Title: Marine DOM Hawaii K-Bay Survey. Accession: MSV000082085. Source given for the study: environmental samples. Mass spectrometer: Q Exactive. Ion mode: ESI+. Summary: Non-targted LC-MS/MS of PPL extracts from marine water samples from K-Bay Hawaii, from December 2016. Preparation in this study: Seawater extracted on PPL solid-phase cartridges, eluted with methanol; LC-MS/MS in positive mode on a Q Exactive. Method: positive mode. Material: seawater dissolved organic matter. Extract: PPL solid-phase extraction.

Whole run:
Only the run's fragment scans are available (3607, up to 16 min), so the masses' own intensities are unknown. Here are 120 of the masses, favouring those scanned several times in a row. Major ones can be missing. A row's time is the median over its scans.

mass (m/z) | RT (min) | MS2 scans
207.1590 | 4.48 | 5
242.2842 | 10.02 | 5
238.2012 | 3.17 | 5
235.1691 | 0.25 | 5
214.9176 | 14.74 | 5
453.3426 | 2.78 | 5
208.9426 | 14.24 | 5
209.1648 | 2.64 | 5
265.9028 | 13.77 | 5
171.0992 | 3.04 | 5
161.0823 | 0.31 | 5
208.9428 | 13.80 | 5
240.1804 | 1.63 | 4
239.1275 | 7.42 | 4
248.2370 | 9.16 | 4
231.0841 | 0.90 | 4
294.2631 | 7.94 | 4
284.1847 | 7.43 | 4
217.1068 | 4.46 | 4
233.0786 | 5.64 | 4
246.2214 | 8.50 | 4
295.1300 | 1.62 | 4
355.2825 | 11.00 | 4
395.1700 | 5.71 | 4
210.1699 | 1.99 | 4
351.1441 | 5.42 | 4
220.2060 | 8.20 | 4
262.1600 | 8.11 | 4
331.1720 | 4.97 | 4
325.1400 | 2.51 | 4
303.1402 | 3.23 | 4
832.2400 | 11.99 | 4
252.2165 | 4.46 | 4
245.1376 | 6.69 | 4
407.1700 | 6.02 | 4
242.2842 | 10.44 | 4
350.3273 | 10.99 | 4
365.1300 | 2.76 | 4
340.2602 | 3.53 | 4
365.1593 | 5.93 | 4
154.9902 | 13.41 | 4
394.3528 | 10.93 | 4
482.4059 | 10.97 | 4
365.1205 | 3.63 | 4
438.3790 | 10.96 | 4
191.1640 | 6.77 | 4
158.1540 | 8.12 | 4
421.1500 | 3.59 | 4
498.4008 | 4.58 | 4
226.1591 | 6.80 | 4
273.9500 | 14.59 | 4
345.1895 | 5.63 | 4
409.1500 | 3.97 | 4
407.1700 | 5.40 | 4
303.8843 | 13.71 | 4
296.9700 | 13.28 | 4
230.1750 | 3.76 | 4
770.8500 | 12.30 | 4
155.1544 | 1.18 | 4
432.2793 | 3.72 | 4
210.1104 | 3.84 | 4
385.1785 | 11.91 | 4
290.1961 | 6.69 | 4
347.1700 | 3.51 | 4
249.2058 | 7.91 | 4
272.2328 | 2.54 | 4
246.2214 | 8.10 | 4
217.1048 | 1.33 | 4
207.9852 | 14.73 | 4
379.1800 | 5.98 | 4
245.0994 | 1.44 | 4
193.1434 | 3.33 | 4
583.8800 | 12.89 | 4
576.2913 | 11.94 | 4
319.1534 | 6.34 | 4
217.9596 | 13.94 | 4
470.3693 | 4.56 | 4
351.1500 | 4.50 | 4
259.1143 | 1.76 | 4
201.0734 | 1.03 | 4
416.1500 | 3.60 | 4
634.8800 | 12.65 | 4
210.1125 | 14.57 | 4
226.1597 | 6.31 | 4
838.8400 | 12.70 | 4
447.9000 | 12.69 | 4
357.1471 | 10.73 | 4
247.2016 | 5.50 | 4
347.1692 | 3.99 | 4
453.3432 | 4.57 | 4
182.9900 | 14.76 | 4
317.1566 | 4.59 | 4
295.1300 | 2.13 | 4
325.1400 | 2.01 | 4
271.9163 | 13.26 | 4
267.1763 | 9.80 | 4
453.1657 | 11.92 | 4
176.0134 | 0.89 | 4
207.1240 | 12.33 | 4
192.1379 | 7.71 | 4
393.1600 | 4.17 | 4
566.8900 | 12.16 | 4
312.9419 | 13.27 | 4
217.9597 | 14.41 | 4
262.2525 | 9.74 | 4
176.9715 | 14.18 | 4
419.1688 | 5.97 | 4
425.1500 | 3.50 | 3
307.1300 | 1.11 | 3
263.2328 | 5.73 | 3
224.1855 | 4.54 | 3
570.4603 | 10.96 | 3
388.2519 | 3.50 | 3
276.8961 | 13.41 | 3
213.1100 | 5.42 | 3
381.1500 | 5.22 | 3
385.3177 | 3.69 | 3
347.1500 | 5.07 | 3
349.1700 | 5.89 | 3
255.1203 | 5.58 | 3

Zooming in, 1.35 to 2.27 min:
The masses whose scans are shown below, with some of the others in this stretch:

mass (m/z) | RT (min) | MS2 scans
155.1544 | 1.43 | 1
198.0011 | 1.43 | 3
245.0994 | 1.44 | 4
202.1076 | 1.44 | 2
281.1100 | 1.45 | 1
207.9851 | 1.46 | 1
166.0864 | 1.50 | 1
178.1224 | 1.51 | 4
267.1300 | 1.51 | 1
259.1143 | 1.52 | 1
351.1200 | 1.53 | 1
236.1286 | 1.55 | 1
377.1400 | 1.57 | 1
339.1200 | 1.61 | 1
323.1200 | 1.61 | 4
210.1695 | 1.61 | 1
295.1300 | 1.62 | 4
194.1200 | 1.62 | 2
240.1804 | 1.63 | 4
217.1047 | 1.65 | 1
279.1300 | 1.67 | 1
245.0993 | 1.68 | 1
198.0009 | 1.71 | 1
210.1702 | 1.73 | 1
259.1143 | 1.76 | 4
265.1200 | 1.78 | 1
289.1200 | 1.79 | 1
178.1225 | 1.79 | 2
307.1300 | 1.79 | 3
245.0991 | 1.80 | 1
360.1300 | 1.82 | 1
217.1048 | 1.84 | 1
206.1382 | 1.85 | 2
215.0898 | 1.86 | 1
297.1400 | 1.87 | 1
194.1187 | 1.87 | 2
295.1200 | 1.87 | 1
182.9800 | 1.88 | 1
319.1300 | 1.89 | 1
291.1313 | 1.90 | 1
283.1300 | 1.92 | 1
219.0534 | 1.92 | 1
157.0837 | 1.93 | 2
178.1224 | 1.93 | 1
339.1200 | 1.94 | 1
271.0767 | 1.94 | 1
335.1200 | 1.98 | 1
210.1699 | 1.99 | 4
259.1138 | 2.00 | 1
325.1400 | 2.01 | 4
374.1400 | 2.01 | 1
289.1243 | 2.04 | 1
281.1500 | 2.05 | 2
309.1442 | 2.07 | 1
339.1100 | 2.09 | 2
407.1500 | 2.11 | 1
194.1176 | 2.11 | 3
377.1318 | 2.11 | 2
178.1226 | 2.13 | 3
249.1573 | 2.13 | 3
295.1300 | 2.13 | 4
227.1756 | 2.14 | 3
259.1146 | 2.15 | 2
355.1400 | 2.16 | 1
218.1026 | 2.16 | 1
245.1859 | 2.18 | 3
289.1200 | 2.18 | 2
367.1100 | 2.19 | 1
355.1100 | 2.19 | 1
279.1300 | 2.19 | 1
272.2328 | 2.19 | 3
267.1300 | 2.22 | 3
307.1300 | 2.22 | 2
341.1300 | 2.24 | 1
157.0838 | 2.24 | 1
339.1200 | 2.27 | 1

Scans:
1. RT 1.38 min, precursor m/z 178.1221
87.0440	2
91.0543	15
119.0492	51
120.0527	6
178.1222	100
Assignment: Composition C11H16NO+; not identified further. Estimated probability 1.00.
Annotated peaks: 91.0543 C7H7+ loss of C4H9NO; 119.0492 C8H7O+ loss of C3H9N; 178.1222 C11H16NO+ precursor

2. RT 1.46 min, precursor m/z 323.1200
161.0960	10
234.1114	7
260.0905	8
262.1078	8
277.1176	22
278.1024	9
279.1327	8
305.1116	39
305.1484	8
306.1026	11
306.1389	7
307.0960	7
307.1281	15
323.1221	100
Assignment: Formula candidates: C13H20N2NaO6+, score 0.24.

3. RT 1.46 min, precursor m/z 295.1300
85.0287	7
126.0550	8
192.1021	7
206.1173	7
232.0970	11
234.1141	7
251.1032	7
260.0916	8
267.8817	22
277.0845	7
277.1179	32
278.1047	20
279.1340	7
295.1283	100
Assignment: Tentative composition C14H19N2O5+. This scan alone may not settle the call. Estimated probability 0.67.
Annotated peaks: 85.0287 C4H5O2+; 126.0550 C6H8NO2+; 192.1021 C11H14NO2+; 206.1173 C12H16NO2+ loss of C2H3NO3; 232.0970 C13H14NO3+ loss of CH5NO2; 234.1141 C13H16NO3+ loss of CH3NO2; 251.1032 C12H15N2O4+ loss of C2H4O; 260.0916 C14H14NO4+ loss of H2O + NH3; 277.1179 C14H17N2O4+ loss of H2O; 295.1283 C14H19N2O5+ precursor

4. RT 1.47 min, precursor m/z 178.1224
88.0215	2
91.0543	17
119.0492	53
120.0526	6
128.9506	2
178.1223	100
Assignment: Composition C11H16NO+; not identified further. Estimated probability 1.00.
Annotated peaks: 91.0543 C7H7+ loss of C4H9NO; 119.0492 C8H7O+ loss of C3H9N; 178.1223 C11H16NO+ precursor

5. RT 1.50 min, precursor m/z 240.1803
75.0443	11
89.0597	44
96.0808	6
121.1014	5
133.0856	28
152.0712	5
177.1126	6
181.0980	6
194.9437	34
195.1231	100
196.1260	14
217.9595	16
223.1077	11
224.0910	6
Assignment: Likely formula C10H22O5 ([M+NH4]+, ion C10H26NO5+). This scan alone may not settle the call. Estimated probability 0.88.
Annotated peaks: 75.0443 C3H7O2+; 89.0597 C4H9O2+; 121.1014 C9H13+; 177.1126 C8H17O4+; 195.1231 C8H19O5+ loss of C2H7N
Structure candidates for C10H22O5 [M+NH4]+, most likely first: 0.39 3,6,9,12-Tetraoxatetradecan-1-ol, CCOCCOCCOCCOCCO; 0.61 something else

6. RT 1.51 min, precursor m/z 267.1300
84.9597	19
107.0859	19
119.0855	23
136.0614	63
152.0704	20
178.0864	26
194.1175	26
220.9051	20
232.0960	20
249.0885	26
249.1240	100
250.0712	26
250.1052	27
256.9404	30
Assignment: By mass alone: 107.0859 C8H11+.

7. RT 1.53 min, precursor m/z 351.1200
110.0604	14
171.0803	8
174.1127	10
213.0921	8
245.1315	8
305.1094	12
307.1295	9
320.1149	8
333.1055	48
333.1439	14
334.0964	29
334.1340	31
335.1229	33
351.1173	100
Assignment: Neutral losses: CO2 to 307.1295.

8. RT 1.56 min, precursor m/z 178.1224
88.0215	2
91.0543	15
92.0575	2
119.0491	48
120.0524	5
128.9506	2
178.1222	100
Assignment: Composition C11H16NO+; not identified further. Estimated probability 1.00.
Annotated peaks: 91.0543 C7H7+ loss of C4H9NO; 119.0491 C8H7O+ loss of C3H9N; 178.1222 C11H16NO+ precursor

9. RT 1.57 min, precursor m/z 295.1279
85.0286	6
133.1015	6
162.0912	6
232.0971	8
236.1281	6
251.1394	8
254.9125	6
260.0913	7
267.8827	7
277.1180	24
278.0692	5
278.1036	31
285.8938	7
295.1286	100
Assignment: Likely formula C14H18N2O5 ([M+H]+, ion C14H19N2O5+). Estimated probability 0.83.
Annotated peaks: 85.0286 C4H5O2+; 133.1015 C10H13+; 162.0912 C10H12NO+; 232.0971 C13H14NO3+ loss of CH5NO2; 236.1281 C13H18NO3+ loss of CHNO2; 251.1394 C13H19N2O3+ loss of CO2; 260.0913 C14H14NO4+ loss of H2O + NH3; 277.1180 C14H17N2O4+ loss of H2O; 278.1036 C14H16NO5+ loss of NH3; 295.1286 C14H19N2O5+ precursor
Structure candidates for C14H18N2O5 [M+H]+, most likely first: 0.14 NC(=O)CCC(NC(Cc1ccccc1)C(=O)O)C(=O)O; 0.05 Aspartame, COC(=O)C(Cc1ccccc1)NC(=O)C(N)CC(=O)O; 0.81 something else

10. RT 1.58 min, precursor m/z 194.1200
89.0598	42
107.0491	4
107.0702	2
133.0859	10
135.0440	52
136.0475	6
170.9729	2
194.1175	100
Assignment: Composition C11H16NO2+; not identified further. Estimated probability 0.92.
Annotated peaks: 107.0491 C7H7O+ loss of C4H9NO; 135.0440 C8H7O2+ loss of C3H9N; 194.1175 C11H16NO2+ precursor

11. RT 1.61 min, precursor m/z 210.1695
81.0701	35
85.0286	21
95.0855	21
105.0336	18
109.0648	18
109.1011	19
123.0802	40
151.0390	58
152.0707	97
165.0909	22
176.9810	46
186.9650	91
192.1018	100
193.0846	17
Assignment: Unassigned.

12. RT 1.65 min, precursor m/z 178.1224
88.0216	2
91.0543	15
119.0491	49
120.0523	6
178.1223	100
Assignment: Composition C11H16NO+; not identified further. Estimated probability 1.00.
Annotated peaks: 91.0543 C7H7+ loss of C4H9NO; 119.0491 C8H7O+ loss of C3H9N; 178.1223 C11H16NO+ precursor

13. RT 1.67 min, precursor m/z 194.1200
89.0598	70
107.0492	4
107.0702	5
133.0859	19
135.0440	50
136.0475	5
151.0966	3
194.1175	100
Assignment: Composition C11H16NO2+; not identified further. Estimated probability 0.92.
Annotated peaks: 107.0492 C7H7O+ loss of C4H9NO; 135.0440 C8H7O2+ loss of C3H9N; 194.1175 C11H16NO2+ precursor

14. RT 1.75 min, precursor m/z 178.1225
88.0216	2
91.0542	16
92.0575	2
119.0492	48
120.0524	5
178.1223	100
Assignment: Composition C11H16NO+; not identified further. Estimated probability 1.00.
Annotated peaks: 91.0542 C7H7+ loss of C4H9NO; 119.0492 C8H7O+ loss of C3H9N; 178.1223 C11H16NO+ precursor

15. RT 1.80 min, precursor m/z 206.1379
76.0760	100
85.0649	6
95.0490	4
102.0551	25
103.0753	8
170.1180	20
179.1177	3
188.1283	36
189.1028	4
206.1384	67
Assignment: [M+H]+ of Dexpanthenol (C9H19NO4); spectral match. CC(C)(CO)C(O)C(=O)NCCCO.
Annotated peaks: 76.0760 C3H10NO+; 85.0649 C5H9O+; 95.0490 C6H7O+; 102.0551 C4H8NO2+ (*C(=O)NCCCO); 103.0753 C5H11O2+ (*C(O)C(C)(C)CO); 170.1180 C9H16NO2+ loss of 2 H2O; 188.1283 C9H18NO3+ loss of H2O; 206.1384 C9H20NO4+ precursor

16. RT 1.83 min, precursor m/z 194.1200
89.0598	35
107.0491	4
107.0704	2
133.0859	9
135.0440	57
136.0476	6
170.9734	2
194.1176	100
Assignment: Composition C11H16NO2+; not identified further. Estimated probability 0.92.
Annotated peaks: 107.0491 C7H7O+ loss of C4H9NO; 135.0440 C8H7O2+ loss of C3H9N; 194.1176 C11H16NO2+ precursor

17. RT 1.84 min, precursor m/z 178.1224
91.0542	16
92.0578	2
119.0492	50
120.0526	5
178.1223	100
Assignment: Composition C11H16NO+; not identified further. Estimated probability 1.00.
Annotated peaks: 91.0542 C7H7+ loss of C4H9NO; 119.0492 C8H7O+ loss of C3H9N; 178.1223 C11H16NO+ precursor

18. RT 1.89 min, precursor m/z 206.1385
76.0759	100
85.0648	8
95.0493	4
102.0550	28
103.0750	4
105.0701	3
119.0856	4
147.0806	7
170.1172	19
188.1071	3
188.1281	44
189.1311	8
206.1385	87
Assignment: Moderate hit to Dexpanthenol, CC(C)(CO)C(O)C(=O)NCCCO; C9H19NO4 as [M+H]+. The formula is firmer than the structure.
Annotated peaks: 76.0759 C3H10NO+; 85.0648 C5H9O+; 95.0493 C6H7O+; 102.0550 C4H8NO2+; 103.0750 C5H11O2+; 170.1172 C9H16NO2+ loss of 2 H2O; 188.1281 C9H18NO3+ loss of H2O; 206.1385 C9H20NO4+ precursor

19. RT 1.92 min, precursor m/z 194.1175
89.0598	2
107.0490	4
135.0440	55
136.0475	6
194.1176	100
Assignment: Composition C11H16NO2+; not identified further. Estimated probability 0.99.
Annotated peaks: 107.0490 C7H7O+ loss of C4H9NO; 135.0440 C8H7O2+ loss of C3H9N; 194.1176 C11H16NO2+ precursor

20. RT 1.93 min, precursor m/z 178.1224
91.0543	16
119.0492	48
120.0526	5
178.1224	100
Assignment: Composition C11H16NO+; not identified further. Estimated probability 1.00.
Annotated peaks: 91.0543 C7H7+ loss of C4H9NO; 119.0492 C8H7O+ loss of C3H9N; 178.1224 C11H16NO+ precursor

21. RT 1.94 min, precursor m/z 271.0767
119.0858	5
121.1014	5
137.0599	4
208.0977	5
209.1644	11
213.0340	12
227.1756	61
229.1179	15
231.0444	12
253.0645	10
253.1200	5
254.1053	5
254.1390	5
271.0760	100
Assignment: By mass alone: 121.1014 C9H13+, 119.0858 C9H11+.

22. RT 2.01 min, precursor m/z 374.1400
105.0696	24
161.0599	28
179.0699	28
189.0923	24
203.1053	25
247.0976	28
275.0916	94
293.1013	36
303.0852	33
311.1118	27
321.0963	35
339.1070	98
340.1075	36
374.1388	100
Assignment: By mass alone: 105.0696 C8H9+.

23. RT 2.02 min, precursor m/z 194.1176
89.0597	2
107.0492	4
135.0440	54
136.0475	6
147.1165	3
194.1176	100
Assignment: Composition C11H16NO2+; not identified further. Estimated probability 0.99.
Annotated peaks: 107.0492 C7H7O+ loss of C4H9NO; 135.0440 C8H7O2+ loss of C3H9N; 194.1176 C11H16NO2+ precursor

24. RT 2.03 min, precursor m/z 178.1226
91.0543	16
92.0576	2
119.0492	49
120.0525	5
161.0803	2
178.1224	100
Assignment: Composition C11H16NO+; not identified further. Estimated probability 1.00.
Annotated peaks: 91.0543 C7H7+ loss of C4H9NO; 119.0492 C8H7O+ loss of C3H9N; 178.1224 C11H16NO+ precursor

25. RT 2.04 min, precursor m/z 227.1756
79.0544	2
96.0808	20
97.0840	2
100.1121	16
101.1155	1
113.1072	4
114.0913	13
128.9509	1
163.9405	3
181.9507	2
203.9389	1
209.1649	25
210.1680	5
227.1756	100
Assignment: Composition C12H23N2O2+; not identified further. Estimated probability 0.99.
Annotated peaks: 79.0544 C6H7+; 96.0808 C6H10N+; 100.1121 C6H14N+; 113.1072 C6H13N2+; 114.0913 C6H12NO+; 209.1649 C12H21N2O+ loss of H2O; 227.1756 C12H23N2O2+ precursor

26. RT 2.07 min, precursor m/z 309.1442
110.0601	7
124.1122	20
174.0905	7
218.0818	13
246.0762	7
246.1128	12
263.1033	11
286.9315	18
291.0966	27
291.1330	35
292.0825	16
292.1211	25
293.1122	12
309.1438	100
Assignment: Composition C15H21N2O5+; not identified further. Estimated probability 0.94.
Annotated peaks: 110.0601 C6H8NO+; 124.1122 C8H14N+; 174.0905 C11H12NO+; 218.0818 C12H12NO3+ loss of C3H9NO2; 246.0762 C13H12NO4+; 246.1128 C14H16NO3+ loss of CH5NO2; 263.1033 C13H15N2O4+ loss of C2H6O; 291.1330 C15H19N2O4+ loss of H2O; 293.1122 C14H17N2O5+ loss of CH4; 309.1438 C15H21N2O5+ precursor

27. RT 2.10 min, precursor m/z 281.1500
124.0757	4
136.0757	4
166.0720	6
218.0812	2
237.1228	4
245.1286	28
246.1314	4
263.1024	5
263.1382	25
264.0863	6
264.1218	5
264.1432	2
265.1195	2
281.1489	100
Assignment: Composition C14H21N2O4+; not identified further. Estimated probability 0.91.
Annotated peaks: 124.0757 C7H10NO+; 136.0757 C8H10NO+; 218.0812 C12H12NO3+; 237.1228 C12H17N2O3+ loss of C2H4O; 245.1286 C14H17N2O2+ loss of 2 H2O; 263.1382 C14H19N2O3+ loss of H2O; 264.1218 C14H18NO4+ loss of NH3; 265.1195 C13H17N2O4+ loss of CH4; 281.1489 C14H21N2O4+ precursor

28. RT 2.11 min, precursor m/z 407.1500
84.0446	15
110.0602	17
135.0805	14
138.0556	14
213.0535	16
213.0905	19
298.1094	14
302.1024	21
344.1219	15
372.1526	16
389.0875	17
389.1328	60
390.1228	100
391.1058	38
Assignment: Neutral losses: NH3 to 390.1228. By mass alone: 138.0556 C7H8NO2+, 84.0446 C4H6NO+.

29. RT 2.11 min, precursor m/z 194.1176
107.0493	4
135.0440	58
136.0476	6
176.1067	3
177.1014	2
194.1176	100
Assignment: Composition C11H16NO2+; not identified further. Estimated probability 0.99.
Annotated peaks: 107.0493 C7H7O+ loss of C4H9NO; 135.0440 C8H7O2+ loss of C3H9N; 176.1067 C11H14NO+ loss of H2O; 194.1176 C11H16NO2+ precursor

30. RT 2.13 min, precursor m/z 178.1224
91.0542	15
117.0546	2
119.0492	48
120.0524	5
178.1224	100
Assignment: Composition C11H16NO+; not identified further. Estimated probability 1.00.
Annotated peaks: 91.0542 C7H7+ loss of C4H9NO; 119.0492 C8H7O+ loss of C3H9N; 178.1224 C11H16NO+ precursor

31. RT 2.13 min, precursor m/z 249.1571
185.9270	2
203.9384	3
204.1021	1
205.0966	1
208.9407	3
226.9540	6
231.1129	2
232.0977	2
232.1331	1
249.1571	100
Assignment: Composition C12H22N2NaO2+; not identified further. Another ion of the same compound would help confirm this.

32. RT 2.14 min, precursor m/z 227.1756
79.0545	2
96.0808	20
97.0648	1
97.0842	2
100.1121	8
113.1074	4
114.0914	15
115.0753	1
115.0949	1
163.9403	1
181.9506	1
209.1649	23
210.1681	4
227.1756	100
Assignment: Composition C12H23N2O2+; not identified further. Estimated probability 0.99.
Annotated peaks: 79.0545 C6H7+; 96.0808 C6H10N+; 97.0648 C6H9O+; 100.1121 C6H14N+; 113.1074 C6H13N2+; 114.0914 C6H12NO+; 115.0753 C6H11O2+; 209.1649 C12H21N2O+ loss of H2O; 227.1756 C12H23N2O2+ precursor

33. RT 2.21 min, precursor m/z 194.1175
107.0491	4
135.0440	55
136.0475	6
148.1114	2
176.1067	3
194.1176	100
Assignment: Composition C11H16NO2+; not identified further. Estimated probability 0.99.
Annotated peaks: 107.0491 C7H7O+ loss of C4H9NO; 135.0440 C8H7O2+ loss of C3H9N; 176.1067 C11H14NO+ loss of H2O; 194.1176 C11H16NO2+ precursor

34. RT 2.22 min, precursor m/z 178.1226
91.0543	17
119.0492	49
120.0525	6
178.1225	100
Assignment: Composition C11H16NO+; not identified further. Estimated probability 1.00.
Annotated peaks: 91.0543 C7H7+ loss of C4H9NO; 119.0492 C8H7O+ loss of C3H9N; 178.1225 C11H16NO+ precursor

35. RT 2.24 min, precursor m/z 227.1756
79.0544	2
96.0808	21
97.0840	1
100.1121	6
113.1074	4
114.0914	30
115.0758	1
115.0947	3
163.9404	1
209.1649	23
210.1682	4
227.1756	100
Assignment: Composition C12H23N2O2+; not identified further. Estimated probability 0.99.
Annotated peaks: 79.0544 C6H7+; 96.0808 C6H10N+; 100.1121 C6H14N+; 113.1074 C6H13N2+; 114.0914 C6H12NO+; 209.1649 C12H21N2O+ loss of H2O; 227.1756 C12H23N2O2+ precursor

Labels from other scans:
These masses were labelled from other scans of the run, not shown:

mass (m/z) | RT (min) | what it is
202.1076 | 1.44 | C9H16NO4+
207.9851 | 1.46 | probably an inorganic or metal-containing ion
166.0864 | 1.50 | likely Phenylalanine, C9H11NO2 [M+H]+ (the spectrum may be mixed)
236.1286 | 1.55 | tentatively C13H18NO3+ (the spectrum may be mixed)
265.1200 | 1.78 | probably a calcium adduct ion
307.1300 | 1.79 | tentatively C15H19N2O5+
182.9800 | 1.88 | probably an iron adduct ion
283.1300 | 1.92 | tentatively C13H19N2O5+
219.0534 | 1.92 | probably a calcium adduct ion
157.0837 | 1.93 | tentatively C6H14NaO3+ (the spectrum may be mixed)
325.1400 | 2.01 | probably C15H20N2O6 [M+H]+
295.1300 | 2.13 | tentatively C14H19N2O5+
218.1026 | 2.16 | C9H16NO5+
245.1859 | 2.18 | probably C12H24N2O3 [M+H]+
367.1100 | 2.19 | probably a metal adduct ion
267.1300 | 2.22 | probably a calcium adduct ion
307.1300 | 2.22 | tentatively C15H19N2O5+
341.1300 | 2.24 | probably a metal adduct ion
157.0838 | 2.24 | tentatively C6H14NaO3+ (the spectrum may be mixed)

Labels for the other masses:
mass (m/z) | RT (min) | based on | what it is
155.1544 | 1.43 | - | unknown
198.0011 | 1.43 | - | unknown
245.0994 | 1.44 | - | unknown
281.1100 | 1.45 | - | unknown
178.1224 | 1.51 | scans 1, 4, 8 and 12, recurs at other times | C11H16NO+ (perhaps background, or a peak's tail)
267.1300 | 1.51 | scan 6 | unknown
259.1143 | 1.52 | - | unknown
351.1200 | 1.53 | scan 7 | unknown
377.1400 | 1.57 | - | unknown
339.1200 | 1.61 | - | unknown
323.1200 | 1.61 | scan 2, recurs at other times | unknown (perhaps background, or a peak's tail)
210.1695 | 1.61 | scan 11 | unknown
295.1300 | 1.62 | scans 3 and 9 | probably C14H18N2O5 [M+H]+
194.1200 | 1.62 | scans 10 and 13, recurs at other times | C11H16NO2+ (perhaps background, or a peak's tail)
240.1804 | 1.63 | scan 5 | probably C10H22O5 [M+NH4]+
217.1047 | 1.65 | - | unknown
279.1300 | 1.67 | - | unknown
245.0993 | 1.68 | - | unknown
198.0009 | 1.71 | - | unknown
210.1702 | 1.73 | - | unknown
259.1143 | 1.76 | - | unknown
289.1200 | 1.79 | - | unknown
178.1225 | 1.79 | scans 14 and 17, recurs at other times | C11H16NO+ (perhaps background, or a peak's tail)
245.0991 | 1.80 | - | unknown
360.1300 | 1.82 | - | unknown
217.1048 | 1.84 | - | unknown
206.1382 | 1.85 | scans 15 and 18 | putatively Dexpanthenol, C9H19NO4 [M+H]+
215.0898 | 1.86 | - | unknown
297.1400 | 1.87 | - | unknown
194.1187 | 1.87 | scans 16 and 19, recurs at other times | C11H16NO2+ (perhaps background, or a peak's tail)
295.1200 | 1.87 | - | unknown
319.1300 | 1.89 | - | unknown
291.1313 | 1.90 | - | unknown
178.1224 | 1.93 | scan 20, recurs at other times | C11H16NO+ (perhaps background, or a peak's tail)
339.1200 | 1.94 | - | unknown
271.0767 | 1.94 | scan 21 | unknown
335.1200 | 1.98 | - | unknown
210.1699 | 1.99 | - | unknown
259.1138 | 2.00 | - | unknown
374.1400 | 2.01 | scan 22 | unknown
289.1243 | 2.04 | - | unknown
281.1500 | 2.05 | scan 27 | C14H21N2O4+
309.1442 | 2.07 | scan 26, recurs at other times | C15H21N2O5+ (perhaps background, or a peak's tail)
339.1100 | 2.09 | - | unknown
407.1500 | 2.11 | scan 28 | unknown
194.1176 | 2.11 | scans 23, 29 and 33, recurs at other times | C11H16NO2+ (perhaps background, or a peak's tail)
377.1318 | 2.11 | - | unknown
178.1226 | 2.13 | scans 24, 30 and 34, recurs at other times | C11H16NO+ (perhaps background, or a peak's tail)
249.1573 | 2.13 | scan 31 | probably C12H22N2NaO2+
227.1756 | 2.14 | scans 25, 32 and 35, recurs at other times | C12H23N2O2+ (perhaps background, or a peak's tail)
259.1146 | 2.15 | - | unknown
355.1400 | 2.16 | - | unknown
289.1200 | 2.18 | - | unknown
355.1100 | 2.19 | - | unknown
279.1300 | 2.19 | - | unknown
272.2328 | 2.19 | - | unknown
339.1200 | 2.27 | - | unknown